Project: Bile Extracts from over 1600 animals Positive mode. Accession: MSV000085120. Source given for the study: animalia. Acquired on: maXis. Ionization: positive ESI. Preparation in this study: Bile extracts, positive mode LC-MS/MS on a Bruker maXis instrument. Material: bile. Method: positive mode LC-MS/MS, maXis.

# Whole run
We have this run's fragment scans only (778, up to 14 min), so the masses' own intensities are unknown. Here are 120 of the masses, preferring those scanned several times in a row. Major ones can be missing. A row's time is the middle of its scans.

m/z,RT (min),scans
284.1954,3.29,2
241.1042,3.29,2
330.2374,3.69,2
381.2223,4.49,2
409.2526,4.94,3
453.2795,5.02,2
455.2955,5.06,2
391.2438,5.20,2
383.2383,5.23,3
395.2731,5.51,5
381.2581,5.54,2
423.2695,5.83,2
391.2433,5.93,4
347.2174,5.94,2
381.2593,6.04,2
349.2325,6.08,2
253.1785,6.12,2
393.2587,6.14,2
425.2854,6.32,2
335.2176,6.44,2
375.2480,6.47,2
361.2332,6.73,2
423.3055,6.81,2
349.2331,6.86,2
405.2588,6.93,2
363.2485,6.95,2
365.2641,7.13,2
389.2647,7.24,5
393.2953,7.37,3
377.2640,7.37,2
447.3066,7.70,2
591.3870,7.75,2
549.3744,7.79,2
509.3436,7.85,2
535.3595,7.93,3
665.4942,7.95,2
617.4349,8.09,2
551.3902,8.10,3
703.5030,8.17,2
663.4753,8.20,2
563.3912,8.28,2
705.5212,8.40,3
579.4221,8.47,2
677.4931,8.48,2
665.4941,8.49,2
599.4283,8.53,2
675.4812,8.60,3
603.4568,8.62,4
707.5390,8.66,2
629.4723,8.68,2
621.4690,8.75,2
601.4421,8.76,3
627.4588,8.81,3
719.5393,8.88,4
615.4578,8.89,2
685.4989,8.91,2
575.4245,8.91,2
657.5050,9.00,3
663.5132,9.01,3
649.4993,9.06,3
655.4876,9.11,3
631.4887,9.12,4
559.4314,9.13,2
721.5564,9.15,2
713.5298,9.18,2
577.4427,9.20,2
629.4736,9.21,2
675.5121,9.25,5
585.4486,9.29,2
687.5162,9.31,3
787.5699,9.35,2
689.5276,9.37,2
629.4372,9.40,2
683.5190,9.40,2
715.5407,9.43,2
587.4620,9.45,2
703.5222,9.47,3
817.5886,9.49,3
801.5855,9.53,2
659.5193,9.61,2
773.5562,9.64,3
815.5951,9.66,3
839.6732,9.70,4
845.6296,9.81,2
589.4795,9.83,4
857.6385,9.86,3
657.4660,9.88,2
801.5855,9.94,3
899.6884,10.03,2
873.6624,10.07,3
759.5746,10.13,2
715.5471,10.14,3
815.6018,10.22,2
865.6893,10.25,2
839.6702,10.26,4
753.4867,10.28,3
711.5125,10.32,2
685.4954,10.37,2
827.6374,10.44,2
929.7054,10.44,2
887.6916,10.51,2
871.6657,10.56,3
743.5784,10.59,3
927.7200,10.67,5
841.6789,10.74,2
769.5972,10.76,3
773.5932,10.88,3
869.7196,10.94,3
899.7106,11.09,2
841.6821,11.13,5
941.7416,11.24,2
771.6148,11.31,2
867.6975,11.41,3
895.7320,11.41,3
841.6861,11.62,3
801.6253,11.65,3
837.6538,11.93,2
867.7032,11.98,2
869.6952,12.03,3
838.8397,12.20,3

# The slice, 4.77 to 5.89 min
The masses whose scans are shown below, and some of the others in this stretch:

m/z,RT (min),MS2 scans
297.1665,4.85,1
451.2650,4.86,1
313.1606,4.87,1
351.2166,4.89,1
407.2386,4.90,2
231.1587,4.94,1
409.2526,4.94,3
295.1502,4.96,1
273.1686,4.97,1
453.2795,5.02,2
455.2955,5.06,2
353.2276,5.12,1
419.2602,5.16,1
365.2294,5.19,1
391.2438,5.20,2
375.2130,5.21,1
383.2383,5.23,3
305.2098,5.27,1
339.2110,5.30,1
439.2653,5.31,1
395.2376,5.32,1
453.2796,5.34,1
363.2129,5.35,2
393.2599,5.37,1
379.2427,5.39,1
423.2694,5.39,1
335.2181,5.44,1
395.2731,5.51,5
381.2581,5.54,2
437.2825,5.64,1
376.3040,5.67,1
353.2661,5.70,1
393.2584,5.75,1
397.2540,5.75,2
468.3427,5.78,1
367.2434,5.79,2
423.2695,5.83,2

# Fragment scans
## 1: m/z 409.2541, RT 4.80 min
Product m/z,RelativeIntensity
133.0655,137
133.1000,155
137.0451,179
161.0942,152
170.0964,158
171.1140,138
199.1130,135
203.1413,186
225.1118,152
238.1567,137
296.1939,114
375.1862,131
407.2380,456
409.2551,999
By mass alone: 170.0964 C12H12N+. No formula scored well. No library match.

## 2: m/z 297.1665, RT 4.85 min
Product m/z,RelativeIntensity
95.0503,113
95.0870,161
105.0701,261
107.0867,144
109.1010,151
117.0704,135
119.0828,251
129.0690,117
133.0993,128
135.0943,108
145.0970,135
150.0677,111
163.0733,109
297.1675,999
By mass alone: 117.0704 C9H9+, 109.1010 C8H13+, 107.0867 C8H11+, 105.0701 C8H9+, 95.0503 C6H7O+. No formula scored well. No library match.

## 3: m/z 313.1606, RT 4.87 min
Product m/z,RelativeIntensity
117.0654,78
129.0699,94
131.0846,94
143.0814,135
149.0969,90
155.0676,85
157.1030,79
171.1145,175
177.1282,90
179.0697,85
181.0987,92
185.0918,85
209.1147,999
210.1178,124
By mass alone: 129.0699 C10H9+. No formula scored well. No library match.

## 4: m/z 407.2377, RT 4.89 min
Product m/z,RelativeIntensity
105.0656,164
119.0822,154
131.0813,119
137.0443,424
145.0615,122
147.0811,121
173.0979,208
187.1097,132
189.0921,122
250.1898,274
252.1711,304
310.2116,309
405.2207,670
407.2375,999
No formula scored well. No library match.

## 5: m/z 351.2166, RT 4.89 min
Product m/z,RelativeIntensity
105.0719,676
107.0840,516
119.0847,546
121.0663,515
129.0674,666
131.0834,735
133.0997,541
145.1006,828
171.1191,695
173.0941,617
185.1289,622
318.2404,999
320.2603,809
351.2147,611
Likely formula C20H30O5 ([M+H]+, ion C20H31O5+).

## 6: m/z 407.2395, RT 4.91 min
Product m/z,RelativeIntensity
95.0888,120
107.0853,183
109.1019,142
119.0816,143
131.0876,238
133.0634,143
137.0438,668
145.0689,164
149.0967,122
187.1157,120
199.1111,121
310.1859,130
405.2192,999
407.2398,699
By mass alone: 109.1019 C8H13+, 107.0853 C8H11+. No formula scored well. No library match.

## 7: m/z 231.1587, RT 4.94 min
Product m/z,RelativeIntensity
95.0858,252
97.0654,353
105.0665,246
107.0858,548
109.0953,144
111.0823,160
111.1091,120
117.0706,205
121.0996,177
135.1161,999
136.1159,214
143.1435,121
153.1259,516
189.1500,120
Tentative composition C12H23O4+. Confidence 0.82.
Peak formulas, by exact mass:
- 189.1500 = C10H21O3+ loss of C2H2O
- 153.1259 = C10H17O+ loss of C2H6O3
- 143.1435 = C9H19O+ loss of C3H4O3
- 135.1161 = C10H15+
- 121.0996 = C9H13+
- 117.0706 = C9H9+
- 107.0858 = C8H11+
- 97.0654 = C6H9O+
- 95.0858 = C7H11+

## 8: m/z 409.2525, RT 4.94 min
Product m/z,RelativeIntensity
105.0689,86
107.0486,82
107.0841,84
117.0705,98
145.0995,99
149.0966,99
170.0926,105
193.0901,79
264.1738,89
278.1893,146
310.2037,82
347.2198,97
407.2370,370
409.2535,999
By mass alone: 117.0705 C9H9+. Ranked ion formulas (unconfirmed): C18H37N2O8+, score 0.09. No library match.

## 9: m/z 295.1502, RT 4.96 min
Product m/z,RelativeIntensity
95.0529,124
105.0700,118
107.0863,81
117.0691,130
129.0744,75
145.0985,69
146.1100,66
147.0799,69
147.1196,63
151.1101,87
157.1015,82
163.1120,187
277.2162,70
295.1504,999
By mass alone: 157.1015 C12H13+, 107.0863 C8H11+, 105.0700 C8H9+. No formula scored well. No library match.

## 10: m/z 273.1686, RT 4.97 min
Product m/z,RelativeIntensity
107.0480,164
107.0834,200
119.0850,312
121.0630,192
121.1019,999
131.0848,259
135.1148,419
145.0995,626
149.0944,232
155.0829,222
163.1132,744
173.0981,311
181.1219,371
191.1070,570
Likely formula C14H24O5 ([M+H]+, ion C14H25O5+). Confidence 0.75.
Peak formulas, by exact mass:
- 191.1070 = C12H15O2+
- 181.1219 = C11H17O2+ loss of C3H8O3
- 149.0944 = C10H13O+
- 145.0995 = C11H13+
- 131.0848 = C10H11+
- 121.1019 = C9H13+
- 119.0850 = C9H11+
- 107.0480 = C7H7O+

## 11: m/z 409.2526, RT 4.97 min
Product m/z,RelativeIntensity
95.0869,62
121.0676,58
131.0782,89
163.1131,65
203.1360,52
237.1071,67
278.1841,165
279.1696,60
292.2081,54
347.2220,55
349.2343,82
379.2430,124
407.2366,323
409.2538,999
Mass differences fit CH2O to 379.2430, C2H4O2 to 349.2343. By mass alone: 95.0869 C7H11+. No formula scored well. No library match.

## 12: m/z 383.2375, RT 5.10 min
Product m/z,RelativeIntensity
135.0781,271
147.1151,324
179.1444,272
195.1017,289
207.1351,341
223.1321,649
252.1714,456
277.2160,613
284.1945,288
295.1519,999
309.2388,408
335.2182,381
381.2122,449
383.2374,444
Mass differences fit C2H2O3 to 309.2388. No formula scored well. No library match.

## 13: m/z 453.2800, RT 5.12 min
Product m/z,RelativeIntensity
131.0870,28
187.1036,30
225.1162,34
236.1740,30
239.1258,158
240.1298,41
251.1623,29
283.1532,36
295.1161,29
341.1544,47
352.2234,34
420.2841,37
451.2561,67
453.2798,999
No formula scored well. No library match.

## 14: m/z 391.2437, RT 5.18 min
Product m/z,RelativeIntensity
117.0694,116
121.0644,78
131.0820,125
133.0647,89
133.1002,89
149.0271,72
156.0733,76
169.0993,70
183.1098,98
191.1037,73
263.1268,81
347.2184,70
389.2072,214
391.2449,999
Composition C21H36NaO5+; not identified further. Another ion of the same compound would help confirm this. Confidence 0.93.
Peak formulas, by exact mass:
- 391.2449 = precursor
- 263.1268 = C13H20NaO4+
- 191.1037 = C10H16NaO2+
- 133.1002 = C10H13+
- 133.0647 = C9H9O+
- 121.0644 = C8H9O+
- 117.0694 = C9H9+

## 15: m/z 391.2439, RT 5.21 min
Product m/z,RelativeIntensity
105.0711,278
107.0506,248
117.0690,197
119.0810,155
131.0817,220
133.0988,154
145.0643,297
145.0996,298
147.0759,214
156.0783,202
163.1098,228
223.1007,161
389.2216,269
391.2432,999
Tentative composition C21H36NaO5+. Another ion of the same compound would help confirm this. Confidence 0.88.
Peak formulas, by exact mass:
- 391.2432 = precursor
- 163.1098 = C9H16NaO+
- 145.0643 = C10H9O+
- 117.0690 = C9H9+
- 105.0711 = C8H9+

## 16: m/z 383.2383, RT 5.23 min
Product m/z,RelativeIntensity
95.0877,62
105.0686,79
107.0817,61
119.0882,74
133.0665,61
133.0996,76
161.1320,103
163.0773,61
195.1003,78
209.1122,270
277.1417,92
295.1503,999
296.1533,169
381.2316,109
No formula scored well. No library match.

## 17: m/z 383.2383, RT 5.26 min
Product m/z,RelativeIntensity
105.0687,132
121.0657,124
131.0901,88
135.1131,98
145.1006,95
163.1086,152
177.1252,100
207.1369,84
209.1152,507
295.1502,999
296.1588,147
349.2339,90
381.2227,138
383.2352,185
No formula scored well. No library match.

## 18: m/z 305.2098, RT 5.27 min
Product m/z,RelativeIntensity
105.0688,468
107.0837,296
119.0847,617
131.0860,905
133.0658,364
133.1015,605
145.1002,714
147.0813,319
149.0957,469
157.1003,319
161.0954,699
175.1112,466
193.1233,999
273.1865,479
Tentative composition C19H29O3+. Confidence 0.82.
Peak formulas, by exact mass:
- 273.1865 = C18H25O2+ loss of CH4O
- 193.1233 = C12H17O2+
- 175.1112 = C12H15O+
- 161.0954 = C11H13O+
- 157.1003 = C12H13+
- 149.0957 = C10H13O+
- 147.0813 = C10H11O+
- 145.1002 = C11H13+
- 133.1015 = C10H13+
- 133.0658 = C9H9O+
- 131.0860 = C10H11+
- 119.0847 = C9H11+
- 105.0688 = C8H9+

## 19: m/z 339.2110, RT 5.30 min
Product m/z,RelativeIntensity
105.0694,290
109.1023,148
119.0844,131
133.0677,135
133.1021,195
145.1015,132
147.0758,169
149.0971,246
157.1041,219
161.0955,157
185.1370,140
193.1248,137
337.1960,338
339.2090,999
By mass alone: 145.1015 C11H13+, 109.1023 C8H13+. Ranked ion formulas (unconfirmed): C16H36O3PS+, score 0.12. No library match.

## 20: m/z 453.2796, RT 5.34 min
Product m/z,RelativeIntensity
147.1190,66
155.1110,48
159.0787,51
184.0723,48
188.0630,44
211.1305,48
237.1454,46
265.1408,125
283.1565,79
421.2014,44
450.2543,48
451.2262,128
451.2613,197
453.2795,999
No formula scored well. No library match.

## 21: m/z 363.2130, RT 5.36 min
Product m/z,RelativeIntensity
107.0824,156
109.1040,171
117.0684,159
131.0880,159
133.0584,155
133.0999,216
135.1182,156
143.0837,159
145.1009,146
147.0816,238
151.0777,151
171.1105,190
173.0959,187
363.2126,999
Tentative composition C21H31O5+.

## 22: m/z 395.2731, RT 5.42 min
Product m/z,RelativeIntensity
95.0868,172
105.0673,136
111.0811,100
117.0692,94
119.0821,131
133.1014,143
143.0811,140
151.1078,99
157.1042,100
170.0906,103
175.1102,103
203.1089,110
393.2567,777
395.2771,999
By mass alone: 133.1014 C10H13+, 95.0868 C7H11+. No formula scored well. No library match.

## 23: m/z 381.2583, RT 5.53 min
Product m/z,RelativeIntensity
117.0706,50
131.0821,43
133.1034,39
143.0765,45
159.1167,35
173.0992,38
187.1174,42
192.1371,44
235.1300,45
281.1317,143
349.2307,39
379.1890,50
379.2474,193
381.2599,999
Tentative composition C20H38NaO5+. Another ion of the same compound would help confirm this.

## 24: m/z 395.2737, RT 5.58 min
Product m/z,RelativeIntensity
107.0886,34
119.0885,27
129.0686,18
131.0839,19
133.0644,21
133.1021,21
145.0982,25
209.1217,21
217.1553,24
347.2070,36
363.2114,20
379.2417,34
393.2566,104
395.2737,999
No formula scored well. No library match.

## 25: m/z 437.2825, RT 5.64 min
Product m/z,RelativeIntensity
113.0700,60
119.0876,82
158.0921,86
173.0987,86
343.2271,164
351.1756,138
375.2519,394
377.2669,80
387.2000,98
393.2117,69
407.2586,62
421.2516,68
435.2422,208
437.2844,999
No formula scored well. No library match.

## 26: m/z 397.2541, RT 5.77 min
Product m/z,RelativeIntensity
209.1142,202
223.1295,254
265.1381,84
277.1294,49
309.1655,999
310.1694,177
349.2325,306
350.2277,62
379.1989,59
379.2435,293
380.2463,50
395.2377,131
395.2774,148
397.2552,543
Mass differences fit H2O to 379.2435. No formula scored well. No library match.

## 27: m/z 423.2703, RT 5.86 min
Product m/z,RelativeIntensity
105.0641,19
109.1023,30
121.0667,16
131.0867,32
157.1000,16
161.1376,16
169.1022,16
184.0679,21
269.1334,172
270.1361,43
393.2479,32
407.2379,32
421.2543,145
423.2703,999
By mass alone: 109.1023 C8H13+. No formula scored well. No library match.

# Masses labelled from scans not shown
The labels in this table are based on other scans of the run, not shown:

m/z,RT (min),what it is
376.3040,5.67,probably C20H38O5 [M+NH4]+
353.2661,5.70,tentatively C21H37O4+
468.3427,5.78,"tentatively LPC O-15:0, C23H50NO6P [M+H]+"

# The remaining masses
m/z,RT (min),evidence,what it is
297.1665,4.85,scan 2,no label
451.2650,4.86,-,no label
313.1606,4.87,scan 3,no label
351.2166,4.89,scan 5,probably C20H30O5 [M+H]+
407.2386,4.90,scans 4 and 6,no label
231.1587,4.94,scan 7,tentatively C12H23O4+
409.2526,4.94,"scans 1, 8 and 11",no label
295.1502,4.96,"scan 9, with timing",probably [M+Na]+ of the molecule that gives 273.1686 (C14H24O5)
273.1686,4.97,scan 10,probably C14H24O5 [M+H]+
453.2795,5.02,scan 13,no label
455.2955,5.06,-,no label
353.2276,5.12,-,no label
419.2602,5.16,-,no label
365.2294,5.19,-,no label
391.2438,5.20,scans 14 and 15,probably C21H36NaO5+
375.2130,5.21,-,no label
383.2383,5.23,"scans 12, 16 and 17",no label
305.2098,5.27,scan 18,tentatively C19H29O3+
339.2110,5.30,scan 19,no label
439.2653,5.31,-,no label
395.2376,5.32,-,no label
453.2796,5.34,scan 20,no label
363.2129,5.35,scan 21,tentatively C21H31O5+
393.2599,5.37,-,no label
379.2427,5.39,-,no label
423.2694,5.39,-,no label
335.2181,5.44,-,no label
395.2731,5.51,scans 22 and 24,no label
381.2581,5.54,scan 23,tentatively C20H38NaO5+
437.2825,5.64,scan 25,no label
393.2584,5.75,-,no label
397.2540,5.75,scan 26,no label
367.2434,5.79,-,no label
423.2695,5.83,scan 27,no label

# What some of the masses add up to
- At 4.97 min, 2 masses probably come from one molecule, C14H24O5: 273.1686 [M+H]+ and 295.1502 [M+Na]+.